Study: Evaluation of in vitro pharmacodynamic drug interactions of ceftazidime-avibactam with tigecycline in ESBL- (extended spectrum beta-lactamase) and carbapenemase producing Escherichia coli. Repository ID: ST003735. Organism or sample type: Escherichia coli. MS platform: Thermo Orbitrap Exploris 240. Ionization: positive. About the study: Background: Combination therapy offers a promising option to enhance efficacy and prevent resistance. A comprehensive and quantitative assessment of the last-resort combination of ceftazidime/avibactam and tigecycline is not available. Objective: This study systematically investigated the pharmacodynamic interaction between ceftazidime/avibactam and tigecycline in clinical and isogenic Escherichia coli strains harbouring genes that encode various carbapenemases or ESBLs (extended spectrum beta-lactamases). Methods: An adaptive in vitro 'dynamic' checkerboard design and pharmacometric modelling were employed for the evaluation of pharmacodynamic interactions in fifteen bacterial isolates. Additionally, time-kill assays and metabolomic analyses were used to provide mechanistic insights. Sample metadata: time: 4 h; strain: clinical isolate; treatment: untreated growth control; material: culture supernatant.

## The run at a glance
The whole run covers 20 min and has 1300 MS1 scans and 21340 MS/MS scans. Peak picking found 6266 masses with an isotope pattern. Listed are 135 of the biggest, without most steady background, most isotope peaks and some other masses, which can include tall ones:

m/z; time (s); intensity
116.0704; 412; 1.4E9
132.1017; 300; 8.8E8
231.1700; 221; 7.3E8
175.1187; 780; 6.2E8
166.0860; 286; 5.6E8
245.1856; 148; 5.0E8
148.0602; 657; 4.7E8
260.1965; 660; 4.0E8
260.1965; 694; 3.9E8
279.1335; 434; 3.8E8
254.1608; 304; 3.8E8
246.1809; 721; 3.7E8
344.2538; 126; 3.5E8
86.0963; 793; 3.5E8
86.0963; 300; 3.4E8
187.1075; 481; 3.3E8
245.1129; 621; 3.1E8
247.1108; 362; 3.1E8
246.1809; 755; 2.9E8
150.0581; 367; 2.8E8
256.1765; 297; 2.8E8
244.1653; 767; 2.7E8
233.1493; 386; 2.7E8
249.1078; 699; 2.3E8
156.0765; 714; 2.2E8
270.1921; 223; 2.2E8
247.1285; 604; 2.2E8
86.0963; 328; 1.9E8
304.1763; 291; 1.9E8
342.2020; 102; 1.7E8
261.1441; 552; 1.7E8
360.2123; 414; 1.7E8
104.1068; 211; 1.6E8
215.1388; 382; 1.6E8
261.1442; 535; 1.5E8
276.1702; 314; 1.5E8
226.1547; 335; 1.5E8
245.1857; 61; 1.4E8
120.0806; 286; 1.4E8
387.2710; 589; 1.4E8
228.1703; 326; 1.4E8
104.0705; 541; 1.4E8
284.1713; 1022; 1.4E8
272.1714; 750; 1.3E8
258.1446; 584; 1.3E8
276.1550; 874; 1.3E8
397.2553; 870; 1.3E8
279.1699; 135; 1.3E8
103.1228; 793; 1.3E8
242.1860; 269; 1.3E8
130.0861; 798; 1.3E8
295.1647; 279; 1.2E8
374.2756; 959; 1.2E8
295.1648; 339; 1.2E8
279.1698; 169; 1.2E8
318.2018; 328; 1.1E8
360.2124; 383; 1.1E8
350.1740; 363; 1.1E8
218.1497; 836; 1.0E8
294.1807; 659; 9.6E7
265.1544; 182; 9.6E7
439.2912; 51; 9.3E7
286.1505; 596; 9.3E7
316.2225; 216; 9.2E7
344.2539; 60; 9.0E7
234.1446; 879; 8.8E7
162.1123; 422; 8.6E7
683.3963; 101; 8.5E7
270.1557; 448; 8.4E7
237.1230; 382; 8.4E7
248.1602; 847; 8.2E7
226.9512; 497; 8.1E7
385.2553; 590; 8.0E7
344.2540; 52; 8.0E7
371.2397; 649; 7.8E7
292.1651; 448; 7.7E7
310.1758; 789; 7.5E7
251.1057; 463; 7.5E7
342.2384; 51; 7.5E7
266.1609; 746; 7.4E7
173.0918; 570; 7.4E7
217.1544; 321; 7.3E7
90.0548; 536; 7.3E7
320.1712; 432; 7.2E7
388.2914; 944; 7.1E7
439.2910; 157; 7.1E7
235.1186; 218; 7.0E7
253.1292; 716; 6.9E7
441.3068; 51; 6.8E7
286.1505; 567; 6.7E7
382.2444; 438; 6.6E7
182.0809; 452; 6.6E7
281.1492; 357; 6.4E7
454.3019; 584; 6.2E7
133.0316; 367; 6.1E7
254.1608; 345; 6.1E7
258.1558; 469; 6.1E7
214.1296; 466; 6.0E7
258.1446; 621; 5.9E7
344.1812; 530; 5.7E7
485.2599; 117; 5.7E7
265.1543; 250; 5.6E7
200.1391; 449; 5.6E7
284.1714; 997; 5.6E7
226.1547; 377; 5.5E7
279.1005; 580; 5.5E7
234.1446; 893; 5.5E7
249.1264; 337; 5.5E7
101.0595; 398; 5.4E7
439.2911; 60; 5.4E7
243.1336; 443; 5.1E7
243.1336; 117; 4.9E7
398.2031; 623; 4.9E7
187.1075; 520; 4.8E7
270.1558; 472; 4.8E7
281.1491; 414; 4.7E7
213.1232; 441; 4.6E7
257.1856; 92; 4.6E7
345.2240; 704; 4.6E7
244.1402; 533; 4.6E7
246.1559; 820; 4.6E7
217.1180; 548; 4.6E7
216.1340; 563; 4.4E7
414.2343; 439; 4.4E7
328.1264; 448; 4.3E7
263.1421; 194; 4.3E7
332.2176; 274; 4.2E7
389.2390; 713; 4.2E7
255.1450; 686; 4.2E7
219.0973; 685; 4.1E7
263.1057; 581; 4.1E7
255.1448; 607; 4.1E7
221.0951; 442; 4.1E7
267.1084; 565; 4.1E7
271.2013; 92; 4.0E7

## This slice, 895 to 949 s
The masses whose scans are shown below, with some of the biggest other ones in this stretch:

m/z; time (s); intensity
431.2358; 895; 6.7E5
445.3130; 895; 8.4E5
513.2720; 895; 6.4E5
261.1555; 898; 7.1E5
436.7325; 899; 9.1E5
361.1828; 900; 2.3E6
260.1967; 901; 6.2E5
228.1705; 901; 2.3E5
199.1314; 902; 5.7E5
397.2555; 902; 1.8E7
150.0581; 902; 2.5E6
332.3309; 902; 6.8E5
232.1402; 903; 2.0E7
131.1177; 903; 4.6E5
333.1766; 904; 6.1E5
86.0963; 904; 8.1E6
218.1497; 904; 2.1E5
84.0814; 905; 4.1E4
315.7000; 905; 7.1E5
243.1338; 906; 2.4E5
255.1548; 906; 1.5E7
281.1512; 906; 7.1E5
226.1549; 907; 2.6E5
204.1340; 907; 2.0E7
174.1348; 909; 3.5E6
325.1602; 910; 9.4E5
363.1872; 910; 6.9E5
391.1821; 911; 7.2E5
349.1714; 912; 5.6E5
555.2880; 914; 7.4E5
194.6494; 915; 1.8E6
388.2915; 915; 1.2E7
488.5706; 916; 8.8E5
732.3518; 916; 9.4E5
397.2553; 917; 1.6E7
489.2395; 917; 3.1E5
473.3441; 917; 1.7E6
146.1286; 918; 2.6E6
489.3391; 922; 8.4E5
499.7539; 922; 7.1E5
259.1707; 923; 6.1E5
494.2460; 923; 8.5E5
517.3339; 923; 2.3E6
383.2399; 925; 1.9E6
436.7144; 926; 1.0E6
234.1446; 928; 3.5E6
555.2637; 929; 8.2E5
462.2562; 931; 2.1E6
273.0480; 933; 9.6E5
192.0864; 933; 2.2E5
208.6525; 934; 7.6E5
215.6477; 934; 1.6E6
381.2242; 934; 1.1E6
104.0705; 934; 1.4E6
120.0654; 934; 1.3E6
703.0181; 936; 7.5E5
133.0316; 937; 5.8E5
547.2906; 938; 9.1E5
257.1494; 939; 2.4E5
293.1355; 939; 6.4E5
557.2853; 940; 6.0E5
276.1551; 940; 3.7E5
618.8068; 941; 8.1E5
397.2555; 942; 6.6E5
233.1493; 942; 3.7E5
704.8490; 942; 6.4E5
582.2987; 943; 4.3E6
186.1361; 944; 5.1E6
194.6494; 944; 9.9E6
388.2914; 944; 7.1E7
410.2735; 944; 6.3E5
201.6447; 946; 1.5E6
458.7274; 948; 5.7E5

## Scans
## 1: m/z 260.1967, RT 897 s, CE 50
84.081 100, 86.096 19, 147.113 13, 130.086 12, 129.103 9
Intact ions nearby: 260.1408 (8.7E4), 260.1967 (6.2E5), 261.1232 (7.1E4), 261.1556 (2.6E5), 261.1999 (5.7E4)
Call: H-Lys-Leu-OH, C12H25N3O3, [M+H]+, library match (level 2). SMILES C(CC(C)C)(NC(=O)C(N)CCCCN)C(=O)O Alternative with the same formula: Lysyl-Isoleucine (CCC(C)C(NC(=O)C(N)CCCCN)C(=O)O).
Assigned peaks: m/z 84.081 C5H10N+; m/z 86.096 C5H12N+; m/z 129.103 C6H13N2O+; m/z 130.086 C6H12NO2+; m/z 147.113 C6H15N2O2+

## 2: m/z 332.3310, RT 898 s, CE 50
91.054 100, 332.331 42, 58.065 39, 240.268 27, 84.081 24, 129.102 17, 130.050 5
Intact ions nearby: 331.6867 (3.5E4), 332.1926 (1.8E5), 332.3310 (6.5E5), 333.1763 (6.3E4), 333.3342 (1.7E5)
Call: [M]+ of C23H42N: Benzyl-dimethyl-tetradecylammonium, CCCCCCCCCCCCCC[N+](C)(C)Cc1ccccc1, or an isomer much like it.
Assigned peaks: m/z 58.065 C3H8N+; m/z 84.081 C5H10N+; m/z 91.054 C7H7+; m/z 240.268 C16H34N+ (loss of C7H8); m/z 332.331 C23H42N+ precursor

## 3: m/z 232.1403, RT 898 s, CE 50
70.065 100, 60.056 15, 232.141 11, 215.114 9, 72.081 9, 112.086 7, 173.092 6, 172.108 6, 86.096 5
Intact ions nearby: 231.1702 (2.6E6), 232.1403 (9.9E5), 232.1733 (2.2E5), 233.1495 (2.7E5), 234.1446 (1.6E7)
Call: Ion formula C8H18N5O3+; adduct and structure open.
Assigned peaks: m/z 70.065 C4H8N+; m/z 72.081 C4H10N+; m/z 86.096 C5H12N+; m/z 112.086 C5H10N3+; m/z 172.108 C7H14N3O2+ (loss of CH4N2O); m/z 173.092 C7H13N2O3+ (loss of CH5N3); m/z 215.114 C8H15N4O3+ (loss of NH3); m/z 232.141 C8H18N5O3+ precursor

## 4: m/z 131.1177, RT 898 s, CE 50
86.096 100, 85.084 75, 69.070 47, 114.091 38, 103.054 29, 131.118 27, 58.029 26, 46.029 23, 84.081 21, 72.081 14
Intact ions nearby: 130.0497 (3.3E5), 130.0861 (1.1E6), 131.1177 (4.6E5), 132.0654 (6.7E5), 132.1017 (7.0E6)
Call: C6H15N2O+; most likely C6H14N2O as [M+H]+. No structure assigned. Class: Carboxylic acids and derivatives.
Structure candidates for C6H14N2O [M+H]+, most likely first: 45% N-(5-aminopentyl)formamide, NCCCCCNC=O; 55% not listed
Assigned peaks: m/z 46.029 CH4NO+ (loss of C5H11N); m/z 58.029 C2H4NO+ (loss of C4H11N); m/z 69.070 C5H9+ (loss of CH6N2O); m/z 72.081 C4H10N+ (loss of C2H5NO); m/z 84.081 C5H10N+ (loss of CH5NO); m/z 86.096 C5H12N+ (loss of CH3NO); m/z 114.091 C6H12NO+ (loss of NH3); m/z 131.118 C6H15N2O+ precursor

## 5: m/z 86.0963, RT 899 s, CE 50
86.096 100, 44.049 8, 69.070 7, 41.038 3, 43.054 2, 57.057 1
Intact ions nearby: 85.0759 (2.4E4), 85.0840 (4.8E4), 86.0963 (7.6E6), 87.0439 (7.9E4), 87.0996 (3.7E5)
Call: Ion formula C5H12N+; adduct and structure open.
Assigned peaks: m/z 41.038 C3H5+ (loss of C2H7N); m/z 43.054 C3H7+ (loss of C2H5N); m/z 44.049 C2H6N+ (loss of C3H6); m/z 69.070 C5H9+ (loss of NH3); m/z 86.096 C5H12N+ precursor

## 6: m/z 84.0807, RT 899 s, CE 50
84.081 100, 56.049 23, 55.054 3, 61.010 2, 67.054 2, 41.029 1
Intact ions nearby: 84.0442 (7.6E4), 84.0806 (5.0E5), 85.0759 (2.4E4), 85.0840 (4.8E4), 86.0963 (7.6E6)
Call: Ion formula C5H10N+; adduct and structure open. Possibly formed in the source.
Assigned peaks: m/z 55.054 C4H7+ (loss of CH3N); m/z 56.049 C3H6N+ (loss of C2H4); m/z 67.054 C5H7+ (loss of NH3); m/z 84.081 C5H10N+ precursor

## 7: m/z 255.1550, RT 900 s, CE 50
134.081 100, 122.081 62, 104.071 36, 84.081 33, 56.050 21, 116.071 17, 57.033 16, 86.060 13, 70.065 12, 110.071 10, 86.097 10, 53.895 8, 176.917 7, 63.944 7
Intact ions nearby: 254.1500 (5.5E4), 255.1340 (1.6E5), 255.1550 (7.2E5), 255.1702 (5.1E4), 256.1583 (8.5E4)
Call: C9H23N2O6+; most likely C9H22N2O6 as [M+H]+. No structure assigned.
Structure candidates for C9H22N2O6 [M+H]+, most likely first: 21% OCC(CO)(CO)NCNC(CO)(CO)CO (in silico); 79% not listed
Assigned peaks: m/z 56.050 C3H6N+; m/z 57.033 C3H5O+; m/z 70.065 C4H8N+; m/z 84.081 C5H10N+; m/z 86.060 C4H8NO+; m/z 86.097 C5H12N+; m/z 104.071 C4H10NO2+; m/z 116.071 C5H10NO2+; m/z 122.081 C4H12NO3+; m/z 134.081 C5H12NO3+

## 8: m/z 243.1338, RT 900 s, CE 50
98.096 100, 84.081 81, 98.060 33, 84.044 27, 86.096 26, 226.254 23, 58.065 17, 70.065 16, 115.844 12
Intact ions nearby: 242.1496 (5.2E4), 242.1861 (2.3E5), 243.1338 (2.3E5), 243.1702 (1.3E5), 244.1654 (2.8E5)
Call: Ion formula C11H19N2O4+; adduct and structure open.
Assigned peaks: m/z 58.065 C3H8N+; m/z 70.065 C4H8N+; m/z 84.044 C4H6NO+; m/z 84.081 C5H10N+; m/z 86.096 C5H12N+; m/z 98.060 C5H8NO+; m/z 98.096 C6H12N+

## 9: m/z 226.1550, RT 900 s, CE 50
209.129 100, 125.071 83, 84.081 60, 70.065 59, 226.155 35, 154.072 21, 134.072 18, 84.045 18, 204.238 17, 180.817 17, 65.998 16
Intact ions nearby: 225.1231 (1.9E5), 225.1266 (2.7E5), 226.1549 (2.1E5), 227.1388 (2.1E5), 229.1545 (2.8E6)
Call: C11H20N3O2+; most likely C11H19N3O2 as [M+H]+. No structure assigned.
Assigned peaks: m/z 65.998 C3NO+; m/z 70.065 C4H8N+; m/z 84.045 C4H6NO+; m/z 84.081 C5H10N+; m/z 125.071 C6H9N2O+; m/z 134.072 C9H10O+•; m/z 209.129 C11H17N2O2+ (loss of NH3); m/z 226.155 C11H20N3O2+ precursor

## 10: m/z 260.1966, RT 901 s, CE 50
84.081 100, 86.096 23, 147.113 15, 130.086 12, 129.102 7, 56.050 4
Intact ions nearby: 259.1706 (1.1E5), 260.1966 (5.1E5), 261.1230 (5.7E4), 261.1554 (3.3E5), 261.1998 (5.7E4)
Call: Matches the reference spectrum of H-Lys-Leu-OH. Formula C12H25N3O3, ion [M+H]+, structure CC(C)CC(NC(=O)C(N)CCCCN)C(=O)O. Could also be Lysyl-Isoleucine (CCC(C)C(NC(=O)C(N)CCCCN)C(=O)O).
Assigned peaks: m/z 56.050 C3H6N+; m/z 84.081 C5H10N+; m/z 86.096 C5H12N+; m/z 129.102 C6H13N2O+; m/z 130.086 C6H12NO2+; m/z 147.113 C6H15N2O2+

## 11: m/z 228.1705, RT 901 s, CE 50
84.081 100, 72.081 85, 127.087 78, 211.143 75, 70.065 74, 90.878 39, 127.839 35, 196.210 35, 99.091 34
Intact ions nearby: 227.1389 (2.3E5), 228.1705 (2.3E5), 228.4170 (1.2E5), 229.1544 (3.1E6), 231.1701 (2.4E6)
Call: Ion formula C11H22N3O2+; adduct and structure open.
Assigned peaks: m/z 70.065 C4H8N+; m/z 72.081 C4H10N+; m/z 84.081 C5H10N+; m/z 99.091 C5H11N2+; m/z 127.087 C6H11N2O+; m/z 211.143 C11H19N2O2+ (loss of NH3)

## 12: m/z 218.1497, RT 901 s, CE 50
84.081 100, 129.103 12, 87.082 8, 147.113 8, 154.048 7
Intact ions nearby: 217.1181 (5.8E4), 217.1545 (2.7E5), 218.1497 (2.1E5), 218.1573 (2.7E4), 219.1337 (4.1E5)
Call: Ion formula C9H20N3O3+; adduct and structure open.
Assigned peaks: m/z 84.081 C5H10N+; m/z 129.103 C6H13N2O+ (loss of C3H7NO2); m/z 147.113 C6H15N2O2+ (loss of C3H5NO)

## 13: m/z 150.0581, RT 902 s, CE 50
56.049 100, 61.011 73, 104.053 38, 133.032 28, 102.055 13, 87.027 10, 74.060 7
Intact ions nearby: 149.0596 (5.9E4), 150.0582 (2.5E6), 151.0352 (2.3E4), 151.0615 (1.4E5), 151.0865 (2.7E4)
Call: [M+H]+ of Methionine (C5H11NO2S); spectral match. S(C)CCC(N)C(=O)O.
Assigned peaks: m/z 56.049 C3H6N+ (loss of C2H6O2S); m/z 61.011 C2H5S+ (loss of C3H7NO2); m/z 74.060 C3H8NO+ (loss of C2H4OS); m/z 87.027 C4H7S+ (loss of CH5NO2); m/z 102.055 C4H8NO2+ (loss of CH4S); m/z 104.053 C4H10NS+ (loss of CH2O2); m/z 133.032 C5H9O2S+ (loss of NH3)

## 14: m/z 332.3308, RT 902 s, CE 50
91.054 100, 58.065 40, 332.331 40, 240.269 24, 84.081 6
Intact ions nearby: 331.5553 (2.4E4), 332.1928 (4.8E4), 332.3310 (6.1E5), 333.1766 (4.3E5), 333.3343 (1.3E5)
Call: Ion formula C23H42N+; adduct and structure open. Class: Benzene and substituted derivatives.
Assigned peaks: m/z 58.065 C3H8N+; m/z 84.081 C5H10N+; m/z 91.054 C7H7+; m/z 240.269 C16H34N+ (loss of C7H8); m/z 332.331 C23H42N+ precursor

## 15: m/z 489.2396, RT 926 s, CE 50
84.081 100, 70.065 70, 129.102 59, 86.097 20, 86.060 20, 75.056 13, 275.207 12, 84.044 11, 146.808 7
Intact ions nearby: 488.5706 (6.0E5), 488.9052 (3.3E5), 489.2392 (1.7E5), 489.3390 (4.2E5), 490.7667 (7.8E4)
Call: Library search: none. Tentative formulas, best first: C17H37N4O12+ 0.38. Small ions: 129.102 C6H13N2O+, 86.097 C5H12N+, 86.060 C4H8NO+, 84.081 C5H10N+, 84.044 C4H6NO+, 75.056 C2H7N2O+, 70.065 C4H8N+. Possible markers: 86.097 (leucine or isoleucine immonium), 84.081 (lysine or pipecolate immonium), 70.065 (proline immonium). The spectrum may be mixed.

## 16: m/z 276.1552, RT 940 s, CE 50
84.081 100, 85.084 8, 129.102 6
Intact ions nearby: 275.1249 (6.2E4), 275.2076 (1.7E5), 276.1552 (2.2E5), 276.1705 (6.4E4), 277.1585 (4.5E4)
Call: [M+H]+ of C11H21N3O5; a weak lead is lysylglutamic acid, NCCCCC(N)C(=O)NC(CCC(=O)O)C(=O)O or something close to it.
Assigned peaks: m/z 84.081 C5H10N+; m/z 129.102 C6H13N2O+

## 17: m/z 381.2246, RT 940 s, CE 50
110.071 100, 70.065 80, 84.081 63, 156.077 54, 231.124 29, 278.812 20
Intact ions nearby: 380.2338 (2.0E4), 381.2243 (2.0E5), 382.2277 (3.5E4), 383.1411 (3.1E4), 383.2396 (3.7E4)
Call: [M+H]+ of C17H28N6O4; a weak lead is NCCCCC(NC(=O)C1CCCN1)C(=O)NC(Cc1cnc[nH]1)C(=O)O or something close to it. Class: Polypeptides.
Assigned peaks: m/z 70.065 C4H8N+; m/z 84.081 C5H10N+; m/z 110.071 C5H8N3+; m/z 156.077 C6H10N3O2+; m/z 231.124 C12H15N4O+

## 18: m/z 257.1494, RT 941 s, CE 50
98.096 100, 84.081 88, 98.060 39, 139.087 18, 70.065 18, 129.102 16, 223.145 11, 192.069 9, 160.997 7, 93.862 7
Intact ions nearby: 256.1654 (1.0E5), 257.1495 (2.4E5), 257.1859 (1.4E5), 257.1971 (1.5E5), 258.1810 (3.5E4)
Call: C12H21N2O4+; most likely C12H20N2O4 as [M+H]+. No structure assigned. Class: Carboxylic acids and derivatives. The spectrum may be mixed.
Structure candidates for C12H20N2O4 [M+H]+, most likely first: 10% CCC(C)C(NC(=O)CN1CCCC1=O)C(=O)O; 6% CC(C)CC(NC(=O)C1CCCN1C=O)C(=O)O (in silico); 5% CCC(C)C(NC(=O)C1CCCN1C=O)C(=O)O (in silico); 3% CC(C)CC(NC(=O)CN1CCCC1=O)C(=O)O; 76% not listed
Assigned peaks: m/z 70.065 C4H8N+; m/z 84.081 C5H10N+; m/z 98.060 C5H8NO+; m/z 98.096 C6H12N+; m/z 129.102 C6H13N2O+; m/z 139.087 C7H11N2O+

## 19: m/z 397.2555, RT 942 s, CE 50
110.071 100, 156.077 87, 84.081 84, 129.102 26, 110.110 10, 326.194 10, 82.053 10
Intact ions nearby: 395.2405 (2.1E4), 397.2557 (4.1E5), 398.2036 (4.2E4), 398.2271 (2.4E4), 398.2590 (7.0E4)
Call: [M+H]+ of C18H32N6O4; a weak lead is CC(C)CC(NC(=O)C(N)CCCCN)C(=O)NC(Cc1cnc[nH]1)C(=O)O or something close to it.
Structure candidates for C18H32N6O4 [M+H]+, most likely first: 8% CC(C)CC(NC(=O)C(N)CCCCN)C(=O)NC(Cc1cnc[nH]1)C(=O)O; 8% CCC(C)C(NC(=O)C(N)CCCCN)C(=O)NC(Cc1cnc[nH]1)C(=O)O; 84% not listed
Assigned peaks: m/z 84.081 C5H10N+; m/z 110.071 C5H8N3+; m/z 129.102 C6H13N2O+; m/z 156.077 C6H10N3O2+

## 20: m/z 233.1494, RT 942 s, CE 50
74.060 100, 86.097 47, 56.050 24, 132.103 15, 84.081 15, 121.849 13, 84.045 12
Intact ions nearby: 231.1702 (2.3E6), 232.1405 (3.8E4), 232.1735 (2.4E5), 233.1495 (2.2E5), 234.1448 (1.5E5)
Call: C10H21N2O4+; most likely C10H20N2O4 as [M+H]+. No structure assigned.
Assigned peaks: m/z 56.050 C3H6N+; m/z 74.060 C3H8NO+; m/z 84.045 C4H6NO+; m/z 84.081 C5H10N+; m/z 86.097 C5H12N+

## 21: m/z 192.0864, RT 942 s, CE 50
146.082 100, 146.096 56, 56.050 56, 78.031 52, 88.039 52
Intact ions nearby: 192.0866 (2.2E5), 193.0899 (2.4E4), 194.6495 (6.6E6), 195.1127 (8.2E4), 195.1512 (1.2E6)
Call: C7H14NO5+; most likely C7H13NO5 as [M+H]+. No structure assigned. Class: Carboxylic acids and derivatives.
Structure candidates for C7H13NO5 [M+H]+, most likely first: 24% CC(CO)NC(CC(=O)O)C(=O)O; 14% CCC(NC(CO)C(=O)O)C(=O)O; 6% CC(NC(C(=O)O)C(C)O)C(=O)O; 56% not listed
Assigned peaks: m/z 56.050 C3H6N+; m/z 88.039 C3H6NO2+

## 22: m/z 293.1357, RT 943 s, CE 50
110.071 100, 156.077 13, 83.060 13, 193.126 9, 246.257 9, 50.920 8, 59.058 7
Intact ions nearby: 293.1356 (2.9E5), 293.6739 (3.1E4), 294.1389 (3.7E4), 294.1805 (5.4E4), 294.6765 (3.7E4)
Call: Likely His-his, NC(Cc1c[nH]cn1)C(=O)NC(Cc1c[nH]cn1)C(=O)O or a close isomer (C12H16N6O3, [M+H]+).
Assigned peaks: m/z 83.060 C4H7N2+; m/z 110.071 C5H8N3+; m/z 156.077 C6H10N3O2+

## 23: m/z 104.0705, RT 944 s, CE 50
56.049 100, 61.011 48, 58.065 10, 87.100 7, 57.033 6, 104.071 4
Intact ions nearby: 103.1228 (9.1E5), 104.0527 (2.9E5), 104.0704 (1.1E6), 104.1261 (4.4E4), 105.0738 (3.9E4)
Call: C4H10NO2+; most likely C4H9NO2 as [M+H]+. No structure assigned.
Structure candidates for C4H9NO2 [M+H]+, most likely first: 11% (3-aminooxetan-3-yl)methanol, NC1(CO)COC1; 89% not listed
Assigned peaks: m/z 56.049 C3H6N+ (loss of CH4O2); m/z 57.033 C3H5O+ (loss of CH5NO); m/z 58.065 C3H8N+ (loss of CH2O2); m/z 104.071 C4H10NO2+ precursor

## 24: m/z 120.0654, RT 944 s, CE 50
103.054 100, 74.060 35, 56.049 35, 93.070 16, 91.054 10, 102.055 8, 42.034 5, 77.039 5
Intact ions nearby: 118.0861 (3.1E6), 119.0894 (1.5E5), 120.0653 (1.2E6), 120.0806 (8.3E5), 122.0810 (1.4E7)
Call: Ion formula C4H10NO3+; adduct and structure open.

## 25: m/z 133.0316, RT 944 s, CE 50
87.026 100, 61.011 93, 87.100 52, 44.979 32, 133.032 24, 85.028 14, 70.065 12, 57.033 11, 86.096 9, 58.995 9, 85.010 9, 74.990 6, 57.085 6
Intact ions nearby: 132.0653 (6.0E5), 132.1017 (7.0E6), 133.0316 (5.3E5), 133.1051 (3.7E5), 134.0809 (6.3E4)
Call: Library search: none. No confident formula. Neutral losses: CH2O2 to 87.026, CH4S to 85.028. Small ions: 85.028 C4H5O2+, 57.033 C3H5O+.

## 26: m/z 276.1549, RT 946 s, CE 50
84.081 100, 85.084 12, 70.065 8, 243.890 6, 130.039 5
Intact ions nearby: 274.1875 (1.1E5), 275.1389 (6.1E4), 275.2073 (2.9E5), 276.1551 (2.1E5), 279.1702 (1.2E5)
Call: C11H22N3O5+; most likely C11H21N3O5 as [M+H]+. No structure assigned. This scan alone may not settle the call.
Structure candidates for C11H21N3O5 [M+H]+, most likely first: 48% lysylglutamic acid, NCCCCC(N)C(=O)NC(CCC(=O)O)C(=O)O; 3% gamma-Glutamyllysine, NCCCCC(NC(=O)CCC(N)C(=O)O)C(=O)O; 49% not listed
Assigned peaks: m/z 70.065 C4H8N+; m/z 84.081 C5H10N+; m/z 130.039 C7H4N3+

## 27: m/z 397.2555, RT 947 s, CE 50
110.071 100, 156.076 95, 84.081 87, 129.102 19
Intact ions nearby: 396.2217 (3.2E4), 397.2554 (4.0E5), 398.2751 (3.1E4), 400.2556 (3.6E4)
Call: [M+H]+ of C18H32N6O4; a weak lead is CC(C)CC(NC(=O)C(N)CCCCN)C(=O)NC(Cc1cnc[nH]1)C(=O)O or something close to it.
Structure candidates for C18H32N6O4 [M+H]+, most likely first: 8% CC(C)CC(NC(=O)C(N)CCCCN)C(=O)NC(Cc1cnc[nH]1)C(=O)O; 8% CCC(C)C(NC(=O)C(N)CCCCN)C(=O)NC(Cc1cnc[nH]1)C(=O)O; 84% not listed
Assigned peaks: m/z 84.081 C5H10N+; m/z 110.071 C5H8N3+; m/z 129.102 C6H13N2O+; m/z 156.076 C6H10N3O2+

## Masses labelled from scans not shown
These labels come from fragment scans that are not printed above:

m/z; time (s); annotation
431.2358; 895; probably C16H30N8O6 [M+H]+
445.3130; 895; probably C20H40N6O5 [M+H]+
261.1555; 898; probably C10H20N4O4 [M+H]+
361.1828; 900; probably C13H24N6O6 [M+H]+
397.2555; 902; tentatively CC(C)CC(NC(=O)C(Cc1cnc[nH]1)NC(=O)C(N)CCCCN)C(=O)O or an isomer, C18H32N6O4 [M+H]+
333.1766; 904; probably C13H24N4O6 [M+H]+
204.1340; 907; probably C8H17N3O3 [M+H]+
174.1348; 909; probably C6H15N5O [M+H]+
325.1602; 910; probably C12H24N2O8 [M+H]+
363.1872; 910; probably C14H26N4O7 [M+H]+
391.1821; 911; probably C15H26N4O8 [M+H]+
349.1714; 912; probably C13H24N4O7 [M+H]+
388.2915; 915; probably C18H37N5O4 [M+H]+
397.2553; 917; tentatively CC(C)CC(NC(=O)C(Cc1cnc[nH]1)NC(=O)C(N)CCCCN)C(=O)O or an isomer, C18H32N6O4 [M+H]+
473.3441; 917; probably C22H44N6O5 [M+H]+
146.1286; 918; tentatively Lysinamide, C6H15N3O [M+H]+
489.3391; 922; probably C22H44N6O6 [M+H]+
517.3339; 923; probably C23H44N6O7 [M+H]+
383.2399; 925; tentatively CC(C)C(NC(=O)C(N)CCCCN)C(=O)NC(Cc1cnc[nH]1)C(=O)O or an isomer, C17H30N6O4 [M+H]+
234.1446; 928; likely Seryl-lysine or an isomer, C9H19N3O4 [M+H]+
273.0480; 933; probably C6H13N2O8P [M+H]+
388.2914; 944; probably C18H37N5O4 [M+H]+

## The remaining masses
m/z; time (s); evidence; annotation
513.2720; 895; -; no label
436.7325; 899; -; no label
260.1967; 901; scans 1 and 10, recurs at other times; putatively H-Lys-Leu-OH or an isomer, C12H25N3O3 [M+H]+ (perhaps background, or a peak's tail)
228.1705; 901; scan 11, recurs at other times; C11H22N3O2+ (perhaps background, or a peak's tail)
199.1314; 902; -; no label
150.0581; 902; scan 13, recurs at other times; putatively Methionine, C5H11NO2S [M+H]+ (perhaps background, or a peak's tail)
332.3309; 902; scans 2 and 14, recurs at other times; Benzyl-dimethyl-tetradecylammonium or an isomer, C23H42N [M]+, usually a lab contaminant (perhaps background, or a peak's tail)
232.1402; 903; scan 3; C8H18N5O3+
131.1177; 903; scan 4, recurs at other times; probably C6H14N2O [M+H]+ (perhaps background, or a peak's tail)
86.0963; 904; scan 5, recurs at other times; C5H12N+ (perhaps background, or a peak's tail)
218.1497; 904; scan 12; C9H20N3O3+
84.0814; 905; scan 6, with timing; C5H10N+, probably an in-source fragment of the molecule that gives 255.1548 (C9H22N2O6)
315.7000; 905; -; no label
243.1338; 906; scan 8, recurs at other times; C11H19N2O4+ (perhaps background, or a peak's tail)
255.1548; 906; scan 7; probably C9H22N2O6 [M+H]+
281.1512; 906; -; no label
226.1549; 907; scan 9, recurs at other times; probably C11H19N3O2 [M+H]+ (perhaps background, or a peak's tail)
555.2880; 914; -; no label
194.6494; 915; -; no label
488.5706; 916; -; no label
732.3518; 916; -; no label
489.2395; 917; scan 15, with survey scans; probably an isotope peak of 488.5706
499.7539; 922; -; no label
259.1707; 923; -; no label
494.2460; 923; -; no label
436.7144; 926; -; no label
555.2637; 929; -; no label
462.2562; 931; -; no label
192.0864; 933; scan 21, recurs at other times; probably C7H13NO5 [M+H]+ (perhaps background, or a peak's tail)
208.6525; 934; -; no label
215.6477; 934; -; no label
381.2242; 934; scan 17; tentatively NCCCCC(NC(=O)C1CCCN1)C(=O)NC(Cc1cnc[nH]1)C(=O)O or an isomer, C17H28N6O4 [M+H]+
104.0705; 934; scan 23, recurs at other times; probably C4H9NO2 [M+H]+ (perhaps background, or a peak's tail)
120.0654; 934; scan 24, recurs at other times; probably C4H10NO3+ (perhaps background, or a peak's tail)
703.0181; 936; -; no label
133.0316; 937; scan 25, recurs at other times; no label (perhaps background, or a peak's tail)
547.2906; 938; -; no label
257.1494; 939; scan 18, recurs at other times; probably C12H20N2O4 [M+H]+ (the spectrum may be mixed) (perhaps background, or a peak's tail)
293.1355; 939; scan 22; likely His-his or an isomer, C12H16N6O3 [M+H]+
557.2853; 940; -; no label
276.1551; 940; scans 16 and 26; tentatively lysylglutamic acid or an isomer, C11H21N3O5 [M+H]+
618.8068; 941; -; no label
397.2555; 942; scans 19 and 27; tentatively CC(C)CC(NC(=O)C(N)CCCCN)C(=O)NC(Cc1cnc[nH]1)C(=O)O or an isomer, C18H32N6O4 [M+H]+
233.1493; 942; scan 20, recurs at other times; probably C10H20N2O4 [M+H]+ (perhaps background, or a peak's tail)
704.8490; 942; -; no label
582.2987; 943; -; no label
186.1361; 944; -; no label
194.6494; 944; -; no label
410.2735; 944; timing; probably [M+Na]+ of the molecule that gives 388.2914 (C18H37N5O4)
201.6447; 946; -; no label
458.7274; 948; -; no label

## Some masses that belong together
- At 906 s, 2 masses probably come from one molecule, C9H22N2O6: 255.1548 [M+H]+ and 84.0814 fragment.
- At 944 s, 2 masses probably come from one molecule, C18H37N5O4: 388.2914 [M+H]+ and 410.2735 [M+Na]+.